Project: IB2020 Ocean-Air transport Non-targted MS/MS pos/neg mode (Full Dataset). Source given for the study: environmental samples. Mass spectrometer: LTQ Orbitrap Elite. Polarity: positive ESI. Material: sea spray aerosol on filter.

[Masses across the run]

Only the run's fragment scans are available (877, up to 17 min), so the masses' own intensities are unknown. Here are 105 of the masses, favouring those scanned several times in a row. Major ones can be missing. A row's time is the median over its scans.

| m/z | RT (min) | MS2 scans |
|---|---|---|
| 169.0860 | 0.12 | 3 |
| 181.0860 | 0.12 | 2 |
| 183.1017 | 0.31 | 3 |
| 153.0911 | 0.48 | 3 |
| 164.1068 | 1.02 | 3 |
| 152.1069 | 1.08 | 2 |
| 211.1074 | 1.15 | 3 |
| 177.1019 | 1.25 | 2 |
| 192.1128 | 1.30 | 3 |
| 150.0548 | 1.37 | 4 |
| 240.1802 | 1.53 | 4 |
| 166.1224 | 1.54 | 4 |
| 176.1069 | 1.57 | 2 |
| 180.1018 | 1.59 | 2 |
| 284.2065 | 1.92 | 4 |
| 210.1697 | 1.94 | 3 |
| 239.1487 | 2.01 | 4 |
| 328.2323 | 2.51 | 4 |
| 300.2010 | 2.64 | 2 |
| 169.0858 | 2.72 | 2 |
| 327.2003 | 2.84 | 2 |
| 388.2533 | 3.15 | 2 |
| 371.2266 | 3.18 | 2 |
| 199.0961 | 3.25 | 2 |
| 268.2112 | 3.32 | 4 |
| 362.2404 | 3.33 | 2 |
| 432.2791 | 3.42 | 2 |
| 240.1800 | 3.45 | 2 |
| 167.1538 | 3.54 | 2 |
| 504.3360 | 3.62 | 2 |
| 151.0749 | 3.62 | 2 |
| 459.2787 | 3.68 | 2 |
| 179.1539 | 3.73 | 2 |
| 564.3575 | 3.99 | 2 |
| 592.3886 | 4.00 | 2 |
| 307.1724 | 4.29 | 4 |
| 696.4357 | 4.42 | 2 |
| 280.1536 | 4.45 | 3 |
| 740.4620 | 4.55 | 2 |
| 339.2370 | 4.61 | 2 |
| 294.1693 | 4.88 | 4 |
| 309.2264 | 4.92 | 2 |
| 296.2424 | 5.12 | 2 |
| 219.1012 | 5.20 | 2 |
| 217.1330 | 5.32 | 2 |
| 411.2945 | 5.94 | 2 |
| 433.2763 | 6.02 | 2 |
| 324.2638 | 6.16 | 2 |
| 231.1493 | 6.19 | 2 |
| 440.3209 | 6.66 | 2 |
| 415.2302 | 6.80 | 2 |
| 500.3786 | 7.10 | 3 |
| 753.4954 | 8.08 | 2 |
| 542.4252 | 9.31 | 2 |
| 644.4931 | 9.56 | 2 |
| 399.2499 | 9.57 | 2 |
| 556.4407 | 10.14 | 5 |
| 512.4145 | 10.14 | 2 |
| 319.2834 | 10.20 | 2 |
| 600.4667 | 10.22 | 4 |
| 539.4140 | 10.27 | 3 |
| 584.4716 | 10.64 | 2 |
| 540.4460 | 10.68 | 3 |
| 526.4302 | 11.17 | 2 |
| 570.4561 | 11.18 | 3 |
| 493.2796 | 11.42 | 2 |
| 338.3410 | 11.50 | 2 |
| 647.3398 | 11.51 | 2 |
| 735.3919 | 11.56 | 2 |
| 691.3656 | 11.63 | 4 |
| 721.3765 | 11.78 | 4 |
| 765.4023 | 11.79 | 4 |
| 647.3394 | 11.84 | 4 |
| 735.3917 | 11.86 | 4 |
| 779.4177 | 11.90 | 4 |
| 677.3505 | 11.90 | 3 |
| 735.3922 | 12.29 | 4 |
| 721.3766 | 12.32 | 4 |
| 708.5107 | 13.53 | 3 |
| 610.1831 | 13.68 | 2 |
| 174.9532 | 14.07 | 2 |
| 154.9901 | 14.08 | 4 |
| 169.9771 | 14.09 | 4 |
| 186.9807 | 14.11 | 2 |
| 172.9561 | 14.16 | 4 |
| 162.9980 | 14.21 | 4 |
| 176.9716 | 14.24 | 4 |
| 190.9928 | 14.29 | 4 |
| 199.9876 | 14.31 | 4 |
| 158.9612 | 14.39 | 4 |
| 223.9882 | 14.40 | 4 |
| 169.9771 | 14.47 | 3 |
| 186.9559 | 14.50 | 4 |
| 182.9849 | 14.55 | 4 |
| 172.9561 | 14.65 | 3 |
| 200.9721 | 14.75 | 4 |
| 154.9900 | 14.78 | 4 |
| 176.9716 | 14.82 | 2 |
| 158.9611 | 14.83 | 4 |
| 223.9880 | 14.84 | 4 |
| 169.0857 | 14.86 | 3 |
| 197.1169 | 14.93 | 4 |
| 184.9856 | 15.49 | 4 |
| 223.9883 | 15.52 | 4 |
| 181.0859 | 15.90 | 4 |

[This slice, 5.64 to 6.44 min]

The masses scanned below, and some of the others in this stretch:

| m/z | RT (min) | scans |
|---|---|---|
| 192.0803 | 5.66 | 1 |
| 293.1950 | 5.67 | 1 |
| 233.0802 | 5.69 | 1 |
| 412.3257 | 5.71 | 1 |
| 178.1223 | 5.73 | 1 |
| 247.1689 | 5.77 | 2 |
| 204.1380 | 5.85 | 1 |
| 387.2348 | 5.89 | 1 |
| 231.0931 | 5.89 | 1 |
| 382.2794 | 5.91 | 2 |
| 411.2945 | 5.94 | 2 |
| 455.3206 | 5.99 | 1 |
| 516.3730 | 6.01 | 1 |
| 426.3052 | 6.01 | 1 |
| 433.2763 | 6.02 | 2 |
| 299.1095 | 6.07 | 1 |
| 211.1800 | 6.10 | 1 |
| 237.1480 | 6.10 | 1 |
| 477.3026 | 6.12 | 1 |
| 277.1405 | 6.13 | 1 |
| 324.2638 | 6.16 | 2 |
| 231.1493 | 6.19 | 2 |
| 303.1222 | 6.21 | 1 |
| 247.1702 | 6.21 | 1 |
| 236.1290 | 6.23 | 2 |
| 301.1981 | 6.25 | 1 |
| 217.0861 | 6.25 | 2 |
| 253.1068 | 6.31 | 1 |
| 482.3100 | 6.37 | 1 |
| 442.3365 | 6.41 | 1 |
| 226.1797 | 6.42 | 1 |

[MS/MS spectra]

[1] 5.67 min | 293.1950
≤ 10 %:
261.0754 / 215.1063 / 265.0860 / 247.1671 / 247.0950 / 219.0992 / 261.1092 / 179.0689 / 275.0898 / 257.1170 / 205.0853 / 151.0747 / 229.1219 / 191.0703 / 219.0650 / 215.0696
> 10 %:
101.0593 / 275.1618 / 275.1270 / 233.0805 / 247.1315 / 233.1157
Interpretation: Ion formula C14H29O6+; adduct and structure open.
Peaks:
  101.0593 C5H9O2+
  151.0747 C9H11O2+

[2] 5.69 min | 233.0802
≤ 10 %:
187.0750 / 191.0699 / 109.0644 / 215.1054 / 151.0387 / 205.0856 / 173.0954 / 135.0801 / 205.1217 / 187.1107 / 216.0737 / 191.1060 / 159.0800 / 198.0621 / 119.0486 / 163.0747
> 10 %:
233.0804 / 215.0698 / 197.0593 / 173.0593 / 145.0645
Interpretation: Level 3: related to the [M+H-H2O]+ ion of 8-hydroxy-3-(4-oxopentyl)-3,4-dihydroisochromen-1-one, CC(=O)CCCC1Cc2cccc(O)c2C(=O)O1, with +O -CH2 (+1.9793 Da). That gives C13H13O4+. The link is tentative.
Peaks:
  145.0645 C10H9O+
  151.0387 C8H7O3+
  159.0800 C11H11O+
  163.0747 C10H11O2+
  173.0593 C11H9O2+
  187.0750 C12H11O2+
  191.0699 C11H11O3+
  197.0593 C13H9O2+
  215.0698 C13H11O3+
  233.0804 C13H13O4+ precursor

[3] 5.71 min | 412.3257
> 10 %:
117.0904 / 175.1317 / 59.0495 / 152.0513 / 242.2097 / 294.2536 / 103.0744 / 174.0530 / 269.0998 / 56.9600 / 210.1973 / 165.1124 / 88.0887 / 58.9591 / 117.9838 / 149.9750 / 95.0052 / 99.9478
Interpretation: C20H46NO7+; most likely C20H42O7 as [M+NH4]+. No structure assigned. Class: Organooxygen compounds. A better scan would help confirm this.
Peaks:
  59.0495 C3H7O+
  103.0744 C5H11O2+
  117.0904 C6H13O2+
  165.1124 C7H17O4+
  175.1317 C9H19O3+
Possible structures for C20H42O7 [M+NH4]+ (probability):
  CCOC(C)COC(C)COC(C)COC(C)COC(C)COC(C)CO 35%
  CCOCC(C)OCC(C)OCC(C)OCC(C)OCC(C)OCC(C)O 22%
  none of these 43%

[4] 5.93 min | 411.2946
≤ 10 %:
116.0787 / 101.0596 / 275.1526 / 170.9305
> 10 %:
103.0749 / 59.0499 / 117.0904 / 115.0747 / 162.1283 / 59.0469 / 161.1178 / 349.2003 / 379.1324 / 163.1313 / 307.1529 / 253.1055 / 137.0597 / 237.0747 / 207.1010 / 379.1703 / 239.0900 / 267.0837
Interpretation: Ion formula probably C20H43O8+.
Peaks:
  59.0499 C3H7O+
  101.0596 C5H9O2+
  103.0749 C5H11O2+
  115.0747 C6H11O2+
  117.0904 C6H13O2+
  137.0597 C8H9O2+
  207.1010 C12H15O3+
Possible structures for C20H42O8 [M+H]+ (probability):
  CCOCC(O)COC(C)COC(C)COC(C)COC(C)COC(C)CO 38%
  CCOCC(COCC(COCC(COCCOC)OCC)OCC)OCC 5%
  none of these 57%

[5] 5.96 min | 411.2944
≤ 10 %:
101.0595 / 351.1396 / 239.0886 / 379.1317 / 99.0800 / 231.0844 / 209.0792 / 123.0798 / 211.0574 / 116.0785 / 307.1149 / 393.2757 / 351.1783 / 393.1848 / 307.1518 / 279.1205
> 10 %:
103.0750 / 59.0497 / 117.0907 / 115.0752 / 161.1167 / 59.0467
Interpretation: C20H43O8+; most likely C20H42O8 as [M+H]+. No structure assigned.
Peaks:
  59.0497 C3H7O+
  99.0800 C6H11O+
  101.0595 C5H9O2+
  103.0750 C5H11O2+
  115.0752 C6H11O2+
  117.0907 C6H13O2+
  123.0798 C8H11O+
  161.1167 C8H17O3+

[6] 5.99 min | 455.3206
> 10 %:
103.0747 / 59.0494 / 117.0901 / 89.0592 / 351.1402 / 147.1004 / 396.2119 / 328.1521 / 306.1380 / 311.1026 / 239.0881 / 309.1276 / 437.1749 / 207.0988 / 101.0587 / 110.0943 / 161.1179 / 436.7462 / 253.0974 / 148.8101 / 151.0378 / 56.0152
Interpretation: Ion formula probably C22H47O9+.

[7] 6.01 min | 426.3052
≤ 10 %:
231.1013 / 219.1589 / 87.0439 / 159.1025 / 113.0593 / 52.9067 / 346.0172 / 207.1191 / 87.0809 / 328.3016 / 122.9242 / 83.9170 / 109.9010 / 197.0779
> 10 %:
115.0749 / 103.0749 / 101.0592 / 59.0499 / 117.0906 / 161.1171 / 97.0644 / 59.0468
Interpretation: C20H44NO8+; most likely C20H40O8 as [M+NH4]+. No structure assigned.
Peaks:
  59.0499 C3H7O+
  87.0439 C4H7O2+
  97.0644 C6H9O+
  101.0592 C5H9O2+
  103.0749 C5H11O2+
  113.0593 C6H9O2+
  115.0749 C6H11O2+
  117.0906 C6H13O2+
  161.1171 C8H17O3+
  219.1589 C11H23O4+

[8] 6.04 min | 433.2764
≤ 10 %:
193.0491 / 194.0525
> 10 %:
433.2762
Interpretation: Comes out with scan 5, and together they fit one molecule, C20H42O8, as [M+H]+ there and [M+Na]+ here. That would make the ion C20H42NaO8+.

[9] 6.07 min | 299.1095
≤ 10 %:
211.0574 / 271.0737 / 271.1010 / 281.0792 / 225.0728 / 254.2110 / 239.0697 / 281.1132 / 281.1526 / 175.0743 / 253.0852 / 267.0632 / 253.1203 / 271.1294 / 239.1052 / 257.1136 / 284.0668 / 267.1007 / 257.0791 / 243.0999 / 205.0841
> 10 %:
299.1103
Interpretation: Tentatively Triethyl citrate, CCOC(=O)CC(O)(CC(=O)OCC)C(=O)OCC (C12H20O7, [M+Na]+).

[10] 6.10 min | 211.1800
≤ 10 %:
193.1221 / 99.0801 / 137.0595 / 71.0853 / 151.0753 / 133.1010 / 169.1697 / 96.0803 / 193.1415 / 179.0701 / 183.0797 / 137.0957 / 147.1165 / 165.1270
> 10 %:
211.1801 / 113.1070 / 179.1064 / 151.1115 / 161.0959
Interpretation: C12H23N2O+; most likely C12H22N2O as [M+H]+. No structure assigned.
Peaks:
  71.0853 C5H11+
  96.0803 C6H10N+
  99.0801 C6H11O+
  113.1070 C6H13N2+
  133.1010 C10H13+
  137.0957 C9H13O+
  147.1165 C11H15+
  151.1115 C10H15O+
  169.1697 C10H21N2+
  211.1801 C12H23N2O+ precursor
Possible structures for C12H22N2O [M+H]+ (probability):
  N-(5-cyanopentyl)hexanamide, CCCCCC(=O)NCCCCCC#N 28%
  CC(C)(C)CC(=O)N1CCC2CNCC21 5%
  none of these 67%

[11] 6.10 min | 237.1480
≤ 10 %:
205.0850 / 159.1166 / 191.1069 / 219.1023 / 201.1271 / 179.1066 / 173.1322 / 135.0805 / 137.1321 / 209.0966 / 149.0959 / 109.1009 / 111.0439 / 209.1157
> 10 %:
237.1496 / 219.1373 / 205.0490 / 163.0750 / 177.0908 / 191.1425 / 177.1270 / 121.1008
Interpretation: C14H21O3+; most likely C14H20O3 as [M+H]+. No structure assigned.
Peaks:
  109.1009 C8H13+
  111.0439 C6H7O2+
  121.1008 C9H13+
  135.0805 C9H11O+
  137.1321 C10H17+
  149.0959 C10H13O+
  159.1166 C12H15+
  163.0750 C10H11O2+
  173.1322 C13H17+
  177.0908 C11H13O2+
  177.1270 C12H17O+
  179.1066 C11H15O2+
  191.1069 C12H15O2+
  191.1425 C13H19O+
  201.1271 C14H17O+
  209.1157 C12H17O3+
  219.1373 C14H19O2+
  237.1496 C14H21O3+ precursor

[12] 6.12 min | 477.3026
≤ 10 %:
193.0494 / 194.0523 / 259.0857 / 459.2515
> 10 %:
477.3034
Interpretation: Ion formula probably C22H46NaO9+. Another ion of the same compound would help confirm this.

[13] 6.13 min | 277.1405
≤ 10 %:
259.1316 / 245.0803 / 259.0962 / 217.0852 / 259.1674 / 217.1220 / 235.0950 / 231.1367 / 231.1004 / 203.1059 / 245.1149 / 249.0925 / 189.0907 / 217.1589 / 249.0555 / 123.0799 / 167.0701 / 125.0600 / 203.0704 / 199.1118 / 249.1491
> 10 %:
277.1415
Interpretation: Ion formula C14H22NaO4+; adduct and structure open. Another ion of the same compound would help confirm this.

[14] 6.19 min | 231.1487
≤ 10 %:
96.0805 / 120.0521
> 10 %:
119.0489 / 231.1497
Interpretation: C14H19N2O+; most likely C14H18N2O as [M+H]+. No structure assigned.
Peaks:
  96.0805 C6H10N+
  119.0489 C8H7O+
  231.1497 C14H19N2O+ precursor

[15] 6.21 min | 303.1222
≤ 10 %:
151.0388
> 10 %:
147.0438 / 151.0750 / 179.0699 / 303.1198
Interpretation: [M+H]+ of C17H18O5; a weak lead is 1,2-bis(4-hydroxy-3-methoxyphenyl)propan-1-one, COc1cc(C(=O)C(C)c2ccc(O)c(OC)c2)ccc1O or something close to it.
Peaks:
  147.0438 C9H7O2+
  151.0388 C8H7O3+
  151.0750 C9H11O2+
  179.0699 C10H11O3+
  303.1198 C17H19O5+ precursor
Possible structures for C17H18O5 [M+H]+ (probability):
  1,2-bis(4-hydroxy-3-methoxyphenyl)propan-1-one, COc1cc(C(=O)C(C)c2ccc(O)c(OC)c2)ccc1O 35%
  2-methoxy-5-[1-(6-methoxy-1,3-benzodioxol-5-yl)ethyl]phenol, COc1ccc(C(C)c2cc3c(cc2OC)OCO3)cc1O 5%
  none of these 60%

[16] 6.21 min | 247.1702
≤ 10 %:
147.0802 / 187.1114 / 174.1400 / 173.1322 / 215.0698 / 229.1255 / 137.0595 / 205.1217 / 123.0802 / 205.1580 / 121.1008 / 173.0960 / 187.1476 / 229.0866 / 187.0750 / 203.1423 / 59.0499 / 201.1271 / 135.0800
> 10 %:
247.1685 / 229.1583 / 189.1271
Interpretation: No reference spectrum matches. No confident formula. Losses from the precursor: H2O to 229.1583. Small ions: 173.1322 C13H17+, 137.0595 C8H9O2+, 135.0800 C9H11O+, 123.0802 C8H11O+, 121.1008 C9H13+.

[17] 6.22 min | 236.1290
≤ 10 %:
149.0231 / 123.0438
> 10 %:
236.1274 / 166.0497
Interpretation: C13H18NO3+; most likely C13H17NO3 as [M+H]+. No structure assigned.
Peaks:
  123.0438 C7H7O2+
  149.0231 C8H5O3+
  166.0497 C8H8NO3+
  236.1274 C13H18NO3+ precursor

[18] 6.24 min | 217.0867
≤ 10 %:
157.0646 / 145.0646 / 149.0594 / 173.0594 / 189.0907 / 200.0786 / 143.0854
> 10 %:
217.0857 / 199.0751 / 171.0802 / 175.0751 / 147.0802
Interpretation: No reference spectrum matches. No confident formula. Losses from the precursor: H2O to 199.0751, C2H2O to 175.0751, CH2O2 to 171.0802, C2H4O2 to 157.0646.

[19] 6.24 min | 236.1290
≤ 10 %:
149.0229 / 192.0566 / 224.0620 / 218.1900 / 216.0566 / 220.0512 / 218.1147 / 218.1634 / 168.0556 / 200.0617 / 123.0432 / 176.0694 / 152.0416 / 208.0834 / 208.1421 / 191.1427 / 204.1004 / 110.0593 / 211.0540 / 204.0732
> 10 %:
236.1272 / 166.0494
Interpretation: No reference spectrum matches. No confident formula. Small ions: 123.0432 C7H7O2+, 110.0593 C6H8NO+.

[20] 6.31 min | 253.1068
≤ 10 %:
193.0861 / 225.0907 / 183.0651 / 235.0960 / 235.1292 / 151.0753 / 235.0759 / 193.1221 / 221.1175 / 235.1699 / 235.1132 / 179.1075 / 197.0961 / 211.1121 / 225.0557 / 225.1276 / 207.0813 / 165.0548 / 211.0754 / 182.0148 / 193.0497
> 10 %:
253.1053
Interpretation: Ion formula probably C13H17O5+.

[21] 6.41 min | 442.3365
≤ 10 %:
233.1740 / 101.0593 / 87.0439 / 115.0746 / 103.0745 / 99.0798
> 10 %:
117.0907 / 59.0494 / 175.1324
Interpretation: Likely PPG (7), CC(O)COC(C)COC(C)COC(C)COC(C)COC(C)COC(C)CO (C21H44O8, [M+NH4]+). Class: Organooxygen compounds.
Peaks:
  59.0494 C3H7O+
  87.0439 C4H7O2+
  101.0593 C5H9O2+
  103.0745 C5H11O2+ from *C(C)OCC(C)O
  115.0746 C6H11O2+
  117.0907 C6H13O2+
  175.1324 C9H19O3+
  233.1740 C12H25O4+
Possible structures for C21H44O8 [M+NH4]+ (probability):
  PPG (7), CC(O)COC(C)COC(C)COC(C)COC(C)COC(C)COC(C)CO 84%
  CC(O)COCC(C)OCC(C)OCC(C)OCC(C)OCC(C)OCC(C)O 3%
  none of these 13%

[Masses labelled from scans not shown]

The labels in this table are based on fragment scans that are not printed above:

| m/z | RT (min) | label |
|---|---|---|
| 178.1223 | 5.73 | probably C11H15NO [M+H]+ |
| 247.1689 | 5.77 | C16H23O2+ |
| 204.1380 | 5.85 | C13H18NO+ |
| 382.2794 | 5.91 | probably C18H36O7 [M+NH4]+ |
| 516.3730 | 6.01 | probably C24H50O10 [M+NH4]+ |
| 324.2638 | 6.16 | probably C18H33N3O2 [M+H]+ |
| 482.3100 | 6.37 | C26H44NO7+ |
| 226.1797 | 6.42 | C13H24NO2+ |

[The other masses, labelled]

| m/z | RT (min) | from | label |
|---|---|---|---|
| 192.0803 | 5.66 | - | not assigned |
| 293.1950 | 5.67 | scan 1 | C14H29O6+ |
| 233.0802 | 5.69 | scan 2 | C13H13O4+ |
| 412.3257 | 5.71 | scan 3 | probably C20H42O7 [M+NH4]+ |
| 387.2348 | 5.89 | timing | probably [M+Na]+ of the molecule that gives 382.2794 (C18H36O7) |
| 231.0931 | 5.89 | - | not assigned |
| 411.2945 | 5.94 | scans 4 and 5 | probably C20H42O8 [M+H]+ |
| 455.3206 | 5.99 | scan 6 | tentatively C22H47O9+ |
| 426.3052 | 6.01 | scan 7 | probably C20H40O8 [M+NH4]+ |
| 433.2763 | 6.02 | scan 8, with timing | probably [M+Na]+ of the molecule that gives 411.2945 (C20H42O8) |
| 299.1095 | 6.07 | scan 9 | tentatively Triethyl citrate, C12H20O7 [M+Na]+, usually a lab contaminant |
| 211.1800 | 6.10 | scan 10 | probably C12H22N2O [M+H]+ |
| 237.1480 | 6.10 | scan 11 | probably C14H20O3 [M+H]+ |
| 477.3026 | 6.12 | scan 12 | tentatively C22H46NaO9+ |
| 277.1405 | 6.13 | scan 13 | probably C14H22NaO4+ |
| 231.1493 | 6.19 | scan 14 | probably C14H18N2O [M+H]+ |
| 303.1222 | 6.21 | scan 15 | tentatively 1,2-bis(4-hydroxy-3-methoxyphenyl)propan-1-one or an isomer, C17H18O5 [M+H]+ |
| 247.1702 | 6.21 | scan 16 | not assigned |
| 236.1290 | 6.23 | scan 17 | probably C13H17NO3 [M+H]+ |
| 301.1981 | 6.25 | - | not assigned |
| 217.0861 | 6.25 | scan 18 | not assigned |
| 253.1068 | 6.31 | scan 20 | tentatively C13H17O5+ |
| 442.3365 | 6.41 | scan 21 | likely PPG (7), C21H44O8 [M+NH4]+, usually a lab contaminant |

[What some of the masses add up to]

- At 5.91 min, 2 masses probably come from one molecule, C18H36O7: 382.2794 [M+NH4]+ and 387.2348 [M+Na]+.
- At 5.94 min, 2 masses probably come from one molecule, C20H42O8: 411.2945 [M+H]+ and 433.2763 [M+Na]+.